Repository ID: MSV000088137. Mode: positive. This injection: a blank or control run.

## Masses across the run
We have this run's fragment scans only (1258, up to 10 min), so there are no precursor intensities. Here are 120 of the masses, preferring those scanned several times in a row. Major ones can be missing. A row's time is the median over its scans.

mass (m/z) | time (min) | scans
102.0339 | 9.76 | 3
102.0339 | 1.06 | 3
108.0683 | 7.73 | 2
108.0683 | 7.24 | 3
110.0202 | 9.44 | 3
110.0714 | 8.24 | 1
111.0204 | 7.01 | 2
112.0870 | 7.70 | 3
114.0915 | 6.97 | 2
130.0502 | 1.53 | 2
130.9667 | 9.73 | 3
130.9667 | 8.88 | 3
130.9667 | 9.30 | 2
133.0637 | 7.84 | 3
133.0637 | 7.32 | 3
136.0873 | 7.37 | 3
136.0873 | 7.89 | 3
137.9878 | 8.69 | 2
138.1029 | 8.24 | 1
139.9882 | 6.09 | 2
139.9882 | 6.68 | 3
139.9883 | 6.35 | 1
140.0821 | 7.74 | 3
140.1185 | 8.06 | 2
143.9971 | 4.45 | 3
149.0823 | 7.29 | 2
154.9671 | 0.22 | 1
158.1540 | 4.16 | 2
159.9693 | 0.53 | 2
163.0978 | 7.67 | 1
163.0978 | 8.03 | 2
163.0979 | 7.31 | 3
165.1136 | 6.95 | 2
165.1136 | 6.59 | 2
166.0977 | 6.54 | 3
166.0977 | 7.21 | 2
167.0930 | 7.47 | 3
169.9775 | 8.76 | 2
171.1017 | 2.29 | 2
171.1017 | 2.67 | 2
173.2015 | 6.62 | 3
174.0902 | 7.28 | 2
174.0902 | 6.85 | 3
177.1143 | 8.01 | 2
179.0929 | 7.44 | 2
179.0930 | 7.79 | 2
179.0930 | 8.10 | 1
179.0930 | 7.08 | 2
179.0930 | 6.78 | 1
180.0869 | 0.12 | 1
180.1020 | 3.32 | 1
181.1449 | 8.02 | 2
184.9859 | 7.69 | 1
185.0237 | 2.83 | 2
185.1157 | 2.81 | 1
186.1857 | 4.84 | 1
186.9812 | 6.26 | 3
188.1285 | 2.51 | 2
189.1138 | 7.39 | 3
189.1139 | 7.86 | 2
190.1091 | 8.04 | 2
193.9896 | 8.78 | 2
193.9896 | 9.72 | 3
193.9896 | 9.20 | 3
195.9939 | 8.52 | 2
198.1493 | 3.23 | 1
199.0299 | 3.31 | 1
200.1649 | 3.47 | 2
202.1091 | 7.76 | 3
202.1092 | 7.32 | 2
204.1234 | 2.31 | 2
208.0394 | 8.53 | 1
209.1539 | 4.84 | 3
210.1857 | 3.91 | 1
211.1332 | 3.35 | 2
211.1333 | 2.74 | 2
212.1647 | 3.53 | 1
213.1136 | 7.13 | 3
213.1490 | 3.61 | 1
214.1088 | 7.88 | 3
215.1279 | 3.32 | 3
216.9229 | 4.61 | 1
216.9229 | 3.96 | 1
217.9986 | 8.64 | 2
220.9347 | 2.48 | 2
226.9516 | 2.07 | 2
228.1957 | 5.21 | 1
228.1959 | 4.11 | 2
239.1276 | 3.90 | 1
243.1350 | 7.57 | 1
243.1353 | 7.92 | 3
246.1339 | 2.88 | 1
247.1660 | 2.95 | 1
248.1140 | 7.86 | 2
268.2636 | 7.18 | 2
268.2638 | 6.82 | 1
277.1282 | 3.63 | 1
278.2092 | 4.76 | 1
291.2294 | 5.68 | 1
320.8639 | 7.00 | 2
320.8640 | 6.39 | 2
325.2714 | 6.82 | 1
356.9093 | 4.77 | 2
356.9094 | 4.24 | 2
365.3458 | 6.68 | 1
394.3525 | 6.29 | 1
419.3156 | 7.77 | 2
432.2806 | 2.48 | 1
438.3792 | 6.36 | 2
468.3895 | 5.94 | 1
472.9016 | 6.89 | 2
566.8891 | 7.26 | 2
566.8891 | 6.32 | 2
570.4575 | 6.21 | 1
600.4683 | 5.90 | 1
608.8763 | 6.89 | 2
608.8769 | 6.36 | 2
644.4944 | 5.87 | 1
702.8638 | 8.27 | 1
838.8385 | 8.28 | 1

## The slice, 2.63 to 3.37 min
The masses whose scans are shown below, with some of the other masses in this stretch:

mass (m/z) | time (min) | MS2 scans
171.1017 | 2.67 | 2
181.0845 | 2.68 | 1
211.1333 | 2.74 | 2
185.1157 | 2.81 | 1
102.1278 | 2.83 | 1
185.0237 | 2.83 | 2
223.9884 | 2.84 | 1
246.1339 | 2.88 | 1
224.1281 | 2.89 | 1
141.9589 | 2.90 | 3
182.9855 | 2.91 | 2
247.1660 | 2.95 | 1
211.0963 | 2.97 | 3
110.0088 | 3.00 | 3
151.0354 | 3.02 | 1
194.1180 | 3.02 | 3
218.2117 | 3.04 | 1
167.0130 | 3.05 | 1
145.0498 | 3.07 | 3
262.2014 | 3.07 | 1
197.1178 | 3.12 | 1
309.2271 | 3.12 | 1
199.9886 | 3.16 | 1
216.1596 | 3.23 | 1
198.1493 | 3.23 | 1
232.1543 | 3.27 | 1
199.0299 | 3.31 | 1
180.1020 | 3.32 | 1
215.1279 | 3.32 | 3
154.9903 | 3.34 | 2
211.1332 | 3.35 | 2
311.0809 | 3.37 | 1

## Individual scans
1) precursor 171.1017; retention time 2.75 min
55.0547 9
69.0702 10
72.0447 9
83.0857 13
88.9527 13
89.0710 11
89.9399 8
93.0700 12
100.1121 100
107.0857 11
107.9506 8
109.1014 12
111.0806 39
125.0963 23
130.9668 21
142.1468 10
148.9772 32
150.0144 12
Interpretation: Losses from the precursor: CH2O2 to 125.0963, C2H4O2 to 111.0806, CH2O2 + H2O to 107.0857. Fragment formulas: 125.0963 C8H13O+, 111.0806 C7H11O+, 109.1014 C8H13+, 107.0857 C8H11+, 93.0700 C7H9+, 83.0857 C6H11+. Ion C9H15O3+, likely [M+H]+ of C9H14O3; structure open. Much of the strong signal is not assigned to this ion.

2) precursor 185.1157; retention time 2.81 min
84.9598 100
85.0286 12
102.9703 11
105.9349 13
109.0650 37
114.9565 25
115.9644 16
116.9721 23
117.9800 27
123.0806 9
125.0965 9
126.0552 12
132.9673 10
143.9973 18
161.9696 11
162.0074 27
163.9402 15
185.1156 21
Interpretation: Low-mass fragments fit 126.0552 C6H8NO2+, 125.0965 C8H13O+, 123.0806 C8H11O+, 109.0650 C7H9O+, 85.0286 C4H5O2+.

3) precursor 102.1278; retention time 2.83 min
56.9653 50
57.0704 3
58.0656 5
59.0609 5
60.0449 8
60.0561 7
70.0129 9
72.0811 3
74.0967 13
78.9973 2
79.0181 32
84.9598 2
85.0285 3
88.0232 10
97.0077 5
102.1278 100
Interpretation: Losses from the precursor: C2H4 to 74.0967. Ion formula probably C6H16N+.

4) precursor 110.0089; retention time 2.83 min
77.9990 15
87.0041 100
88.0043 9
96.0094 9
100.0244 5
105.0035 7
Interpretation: Likely magnesium adduct ion: MgC3H4NO2+. Confidence 0.94.

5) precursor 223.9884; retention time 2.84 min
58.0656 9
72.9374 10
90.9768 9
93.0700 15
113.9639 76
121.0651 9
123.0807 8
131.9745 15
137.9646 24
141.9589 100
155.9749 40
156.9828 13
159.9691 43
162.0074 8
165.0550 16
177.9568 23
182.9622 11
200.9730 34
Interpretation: Reads as inorganic or metal-containing ion. Confidence 0.80.

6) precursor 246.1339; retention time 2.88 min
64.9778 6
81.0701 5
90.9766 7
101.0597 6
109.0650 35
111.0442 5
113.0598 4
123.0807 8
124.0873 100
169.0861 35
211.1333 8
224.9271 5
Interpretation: Fragments: 169.0861 C9H13O3+, 123.0807 C8H11O+, 109.0650 C7H9O+, 101.0597 C5H9O2+. Ion C11H20NO5+, likely [M+NH4]+ of C11H16O5; structure open.

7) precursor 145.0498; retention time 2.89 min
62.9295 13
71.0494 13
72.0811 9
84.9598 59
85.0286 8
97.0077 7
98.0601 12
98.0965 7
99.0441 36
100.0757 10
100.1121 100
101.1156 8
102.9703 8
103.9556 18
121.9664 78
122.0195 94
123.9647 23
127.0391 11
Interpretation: Losses from the precursor: H2O to 127.0391, CH2O2 to 99.0441, C2H2O3 to 71.0494. Fragments: 127.0391 C6H7O3+, 99.0441 C5H7O2+, 85.0286 C4H5O2+, 71.0494 C4H7O+. Ion formula C6H9O4+; adduct and structure open. Much of the strong signal is not assigned to this ion.

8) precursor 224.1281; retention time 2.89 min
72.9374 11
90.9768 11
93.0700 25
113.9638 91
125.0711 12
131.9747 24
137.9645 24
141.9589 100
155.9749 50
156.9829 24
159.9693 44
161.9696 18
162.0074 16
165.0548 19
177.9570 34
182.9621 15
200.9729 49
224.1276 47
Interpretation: Losses from the precursor: C3H9N to 165.0548. Ion formula C12H18NO3+; adduct and structure open. A better scan would help confirm this. Much of the strong signal is not assigned to this ion.

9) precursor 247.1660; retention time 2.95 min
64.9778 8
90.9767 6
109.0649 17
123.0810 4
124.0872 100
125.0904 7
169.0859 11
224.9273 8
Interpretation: Ion formula probably C12H19N6+. A better scan would help confirm this. Confidence 0.83.

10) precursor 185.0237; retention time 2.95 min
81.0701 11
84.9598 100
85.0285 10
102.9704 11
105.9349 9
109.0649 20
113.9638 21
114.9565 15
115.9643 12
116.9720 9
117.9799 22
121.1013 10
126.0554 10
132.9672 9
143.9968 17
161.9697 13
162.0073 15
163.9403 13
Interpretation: Reads as inorganic or metal-containing ion. Confidence 0.80.

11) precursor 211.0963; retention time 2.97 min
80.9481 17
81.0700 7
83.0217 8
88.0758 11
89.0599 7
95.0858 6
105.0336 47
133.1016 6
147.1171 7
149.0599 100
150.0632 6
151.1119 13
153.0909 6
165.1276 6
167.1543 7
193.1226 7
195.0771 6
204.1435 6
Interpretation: Fragments: 149.0599 C9H9O2+, 105.0336 C7H5O+, 81.0700 C6H9+. Ion C11H15O4+, likely [M+H]+ of C11H14O4; structure open. Confidence 0.80.
Chance of each structure for C11H14O4 [M+H]+:
2-(2-Hydroxyethoxy)ethyl benzoate, O=C(OCCOCCO)c1ccccc1, p=0.20
something else, p=0.80

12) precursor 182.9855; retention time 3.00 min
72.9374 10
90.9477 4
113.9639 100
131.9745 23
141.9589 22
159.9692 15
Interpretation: Reads as inorganic or metal-containing ion. Confidence 0.80.

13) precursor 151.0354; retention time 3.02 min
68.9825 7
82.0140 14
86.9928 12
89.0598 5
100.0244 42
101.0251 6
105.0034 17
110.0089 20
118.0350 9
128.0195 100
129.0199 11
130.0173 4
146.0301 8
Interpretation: Likely magnesium adduct ion: MgC5H7N2O2+. Confidence 0.79.

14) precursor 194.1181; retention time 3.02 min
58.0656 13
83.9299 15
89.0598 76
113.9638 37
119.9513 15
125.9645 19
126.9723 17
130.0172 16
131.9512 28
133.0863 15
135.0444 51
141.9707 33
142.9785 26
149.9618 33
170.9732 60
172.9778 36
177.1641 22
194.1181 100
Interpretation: Losses from the precursor: C3H9N to 135.0444. Ion formula probably C11H16NO2+. A better scan would help confirm this. Much of the strong signal is not assigned to this ion.

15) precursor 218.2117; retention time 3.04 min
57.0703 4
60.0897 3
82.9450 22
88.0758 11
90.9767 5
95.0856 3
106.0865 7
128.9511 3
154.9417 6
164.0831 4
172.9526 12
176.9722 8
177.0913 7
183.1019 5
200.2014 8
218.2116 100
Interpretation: Losses from the precursor: H2O to 200.2014. Assigned ions: 200.2014 C12H26NO+, 95.0856 C7H11+, 57.0703 C4H9+. Ion formula C12H28NO2+; adduct and structure open.

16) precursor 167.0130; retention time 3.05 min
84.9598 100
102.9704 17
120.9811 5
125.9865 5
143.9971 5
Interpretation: Reads as inorganic or metal-containing ion. Confidence 0.80.

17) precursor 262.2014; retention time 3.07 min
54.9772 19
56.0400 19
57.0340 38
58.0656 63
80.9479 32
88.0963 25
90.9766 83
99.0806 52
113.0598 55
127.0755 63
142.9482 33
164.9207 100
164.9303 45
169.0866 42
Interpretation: Ion formula probably C13H28NO4+. A better scan would help confirm this.

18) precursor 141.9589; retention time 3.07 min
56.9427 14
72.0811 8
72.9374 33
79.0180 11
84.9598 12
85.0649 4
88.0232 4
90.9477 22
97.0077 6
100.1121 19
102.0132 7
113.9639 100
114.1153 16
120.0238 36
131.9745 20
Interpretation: Reads as inorganic or metal-containing ion. Confidence 0.80.

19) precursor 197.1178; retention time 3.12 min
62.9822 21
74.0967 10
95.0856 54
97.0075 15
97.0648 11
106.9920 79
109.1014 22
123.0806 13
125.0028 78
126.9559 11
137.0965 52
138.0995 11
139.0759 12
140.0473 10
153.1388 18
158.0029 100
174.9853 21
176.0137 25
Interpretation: Losses from the precursor: C2H4O2 to 137.0965. Ion formula C11H17O3+; adduct and structure open. A better scan would help confirm this. Much of the strong signal is not assigned to this ion.

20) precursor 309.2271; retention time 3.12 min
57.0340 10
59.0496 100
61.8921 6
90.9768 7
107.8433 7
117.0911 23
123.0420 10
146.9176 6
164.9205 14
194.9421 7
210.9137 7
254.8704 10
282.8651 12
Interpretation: Ion C15H33O6+, likely [M+H]+ of C15H32O6; structure open. A better scan would help confirm this. Confidence 0.92.

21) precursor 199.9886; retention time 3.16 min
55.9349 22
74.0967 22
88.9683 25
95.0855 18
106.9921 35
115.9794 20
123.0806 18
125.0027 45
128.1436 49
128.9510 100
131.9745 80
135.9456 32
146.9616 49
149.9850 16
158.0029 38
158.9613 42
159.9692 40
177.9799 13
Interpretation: Reads as inorganic or metal-containing ion. Confidence 0.80.

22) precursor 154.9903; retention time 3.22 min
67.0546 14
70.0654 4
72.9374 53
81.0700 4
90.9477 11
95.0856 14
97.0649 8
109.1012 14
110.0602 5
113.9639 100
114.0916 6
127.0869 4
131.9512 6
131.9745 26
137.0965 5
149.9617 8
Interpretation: Likely iron adduct ion: FeC4H7N2O+. Confidence 0.96.

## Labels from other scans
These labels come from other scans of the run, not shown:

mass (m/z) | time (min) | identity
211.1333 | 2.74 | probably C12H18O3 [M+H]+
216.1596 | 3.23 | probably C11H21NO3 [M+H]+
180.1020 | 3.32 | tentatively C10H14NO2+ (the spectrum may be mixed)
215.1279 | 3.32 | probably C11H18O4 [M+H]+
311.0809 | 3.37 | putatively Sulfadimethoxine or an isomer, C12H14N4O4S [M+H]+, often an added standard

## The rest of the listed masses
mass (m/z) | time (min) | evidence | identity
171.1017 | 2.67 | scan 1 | probably C9H14O3 [M+H]+ (the spectrum may be mixed)
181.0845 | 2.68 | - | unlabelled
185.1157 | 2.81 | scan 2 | unlabelled
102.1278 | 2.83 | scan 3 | tentatively C6H16N+
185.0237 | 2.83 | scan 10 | probably an inorganic or metal-containing ion
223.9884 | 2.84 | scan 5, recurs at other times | probably an inorganic or metal-containing ion (perhaps background, or a peak's tail)
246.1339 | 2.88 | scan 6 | probably C11H16O5 [M+NH4]+
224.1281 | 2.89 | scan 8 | probably C12H18NO3+ (the spectrum may be mixed)
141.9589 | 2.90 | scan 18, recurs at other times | probably an inorganic or metal-containing ion (perhaps background, or a peak's tail)
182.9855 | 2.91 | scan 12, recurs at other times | probably an inorganic or metal-containing ion (perhaps background, or a peak's tail)
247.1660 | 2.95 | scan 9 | tentatively C12H19N6+
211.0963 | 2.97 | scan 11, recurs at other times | probably C11H14O4 [M+H]+ (perhaps background, or a peak's tail)
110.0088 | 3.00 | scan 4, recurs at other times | probably a magnesium adduct ion (perhaps background, or a peak's tail)
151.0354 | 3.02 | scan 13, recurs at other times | probably a magnesium adduct ion (perhaps background, or a peak's tail)
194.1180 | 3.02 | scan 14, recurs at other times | tentatively C11H16NO2+ (the spectrum may be mixed) (perhaps background, or a peak's tail)
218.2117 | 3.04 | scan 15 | probably C12H28NO2+
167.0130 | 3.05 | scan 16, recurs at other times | probably an inorganic or metal-containing ion (perhaps background, or a peak's tail)
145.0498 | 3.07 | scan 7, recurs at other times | probably C6H9O4+ (the spectrum may be mixed) (perhaps background, or a peak's tail)
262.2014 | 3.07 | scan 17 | tentatively C13H28NO4+
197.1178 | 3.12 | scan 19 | probably C11H17O3+ (the spectrum may be mixed)
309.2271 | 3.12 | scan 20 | probably C15H32O6 [M+H]+
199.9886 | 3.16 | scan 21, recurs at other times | probably an inorganic or metal-containing ion (perhaps background, or a peak's tail)
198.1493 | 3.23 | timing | probably [M+H-H2O]+ of the molecule that gives 216.1596 (C11H21NO3)
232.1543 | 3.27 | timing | probably [M+NH4]+ of the molecule that gives 215.1279 (C11H18O4)
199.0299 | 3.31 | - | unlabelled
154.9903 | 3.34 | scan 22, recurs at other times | probably an iron adduct ion (perhaps background, or a peak's tail)
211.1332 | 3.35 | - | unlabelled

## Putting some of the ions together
- At 3.23 min, 2 masses probably come from one molecule, C11H21NO3: 216.1596 [M+H]+ and 198.1493 [M+H-H2O]+.
- At 3.32 min, 2 masses probably come from one molecule, C11H18O4: 215.1279 [M+H]+ and 232.1543 [M+NH4]+.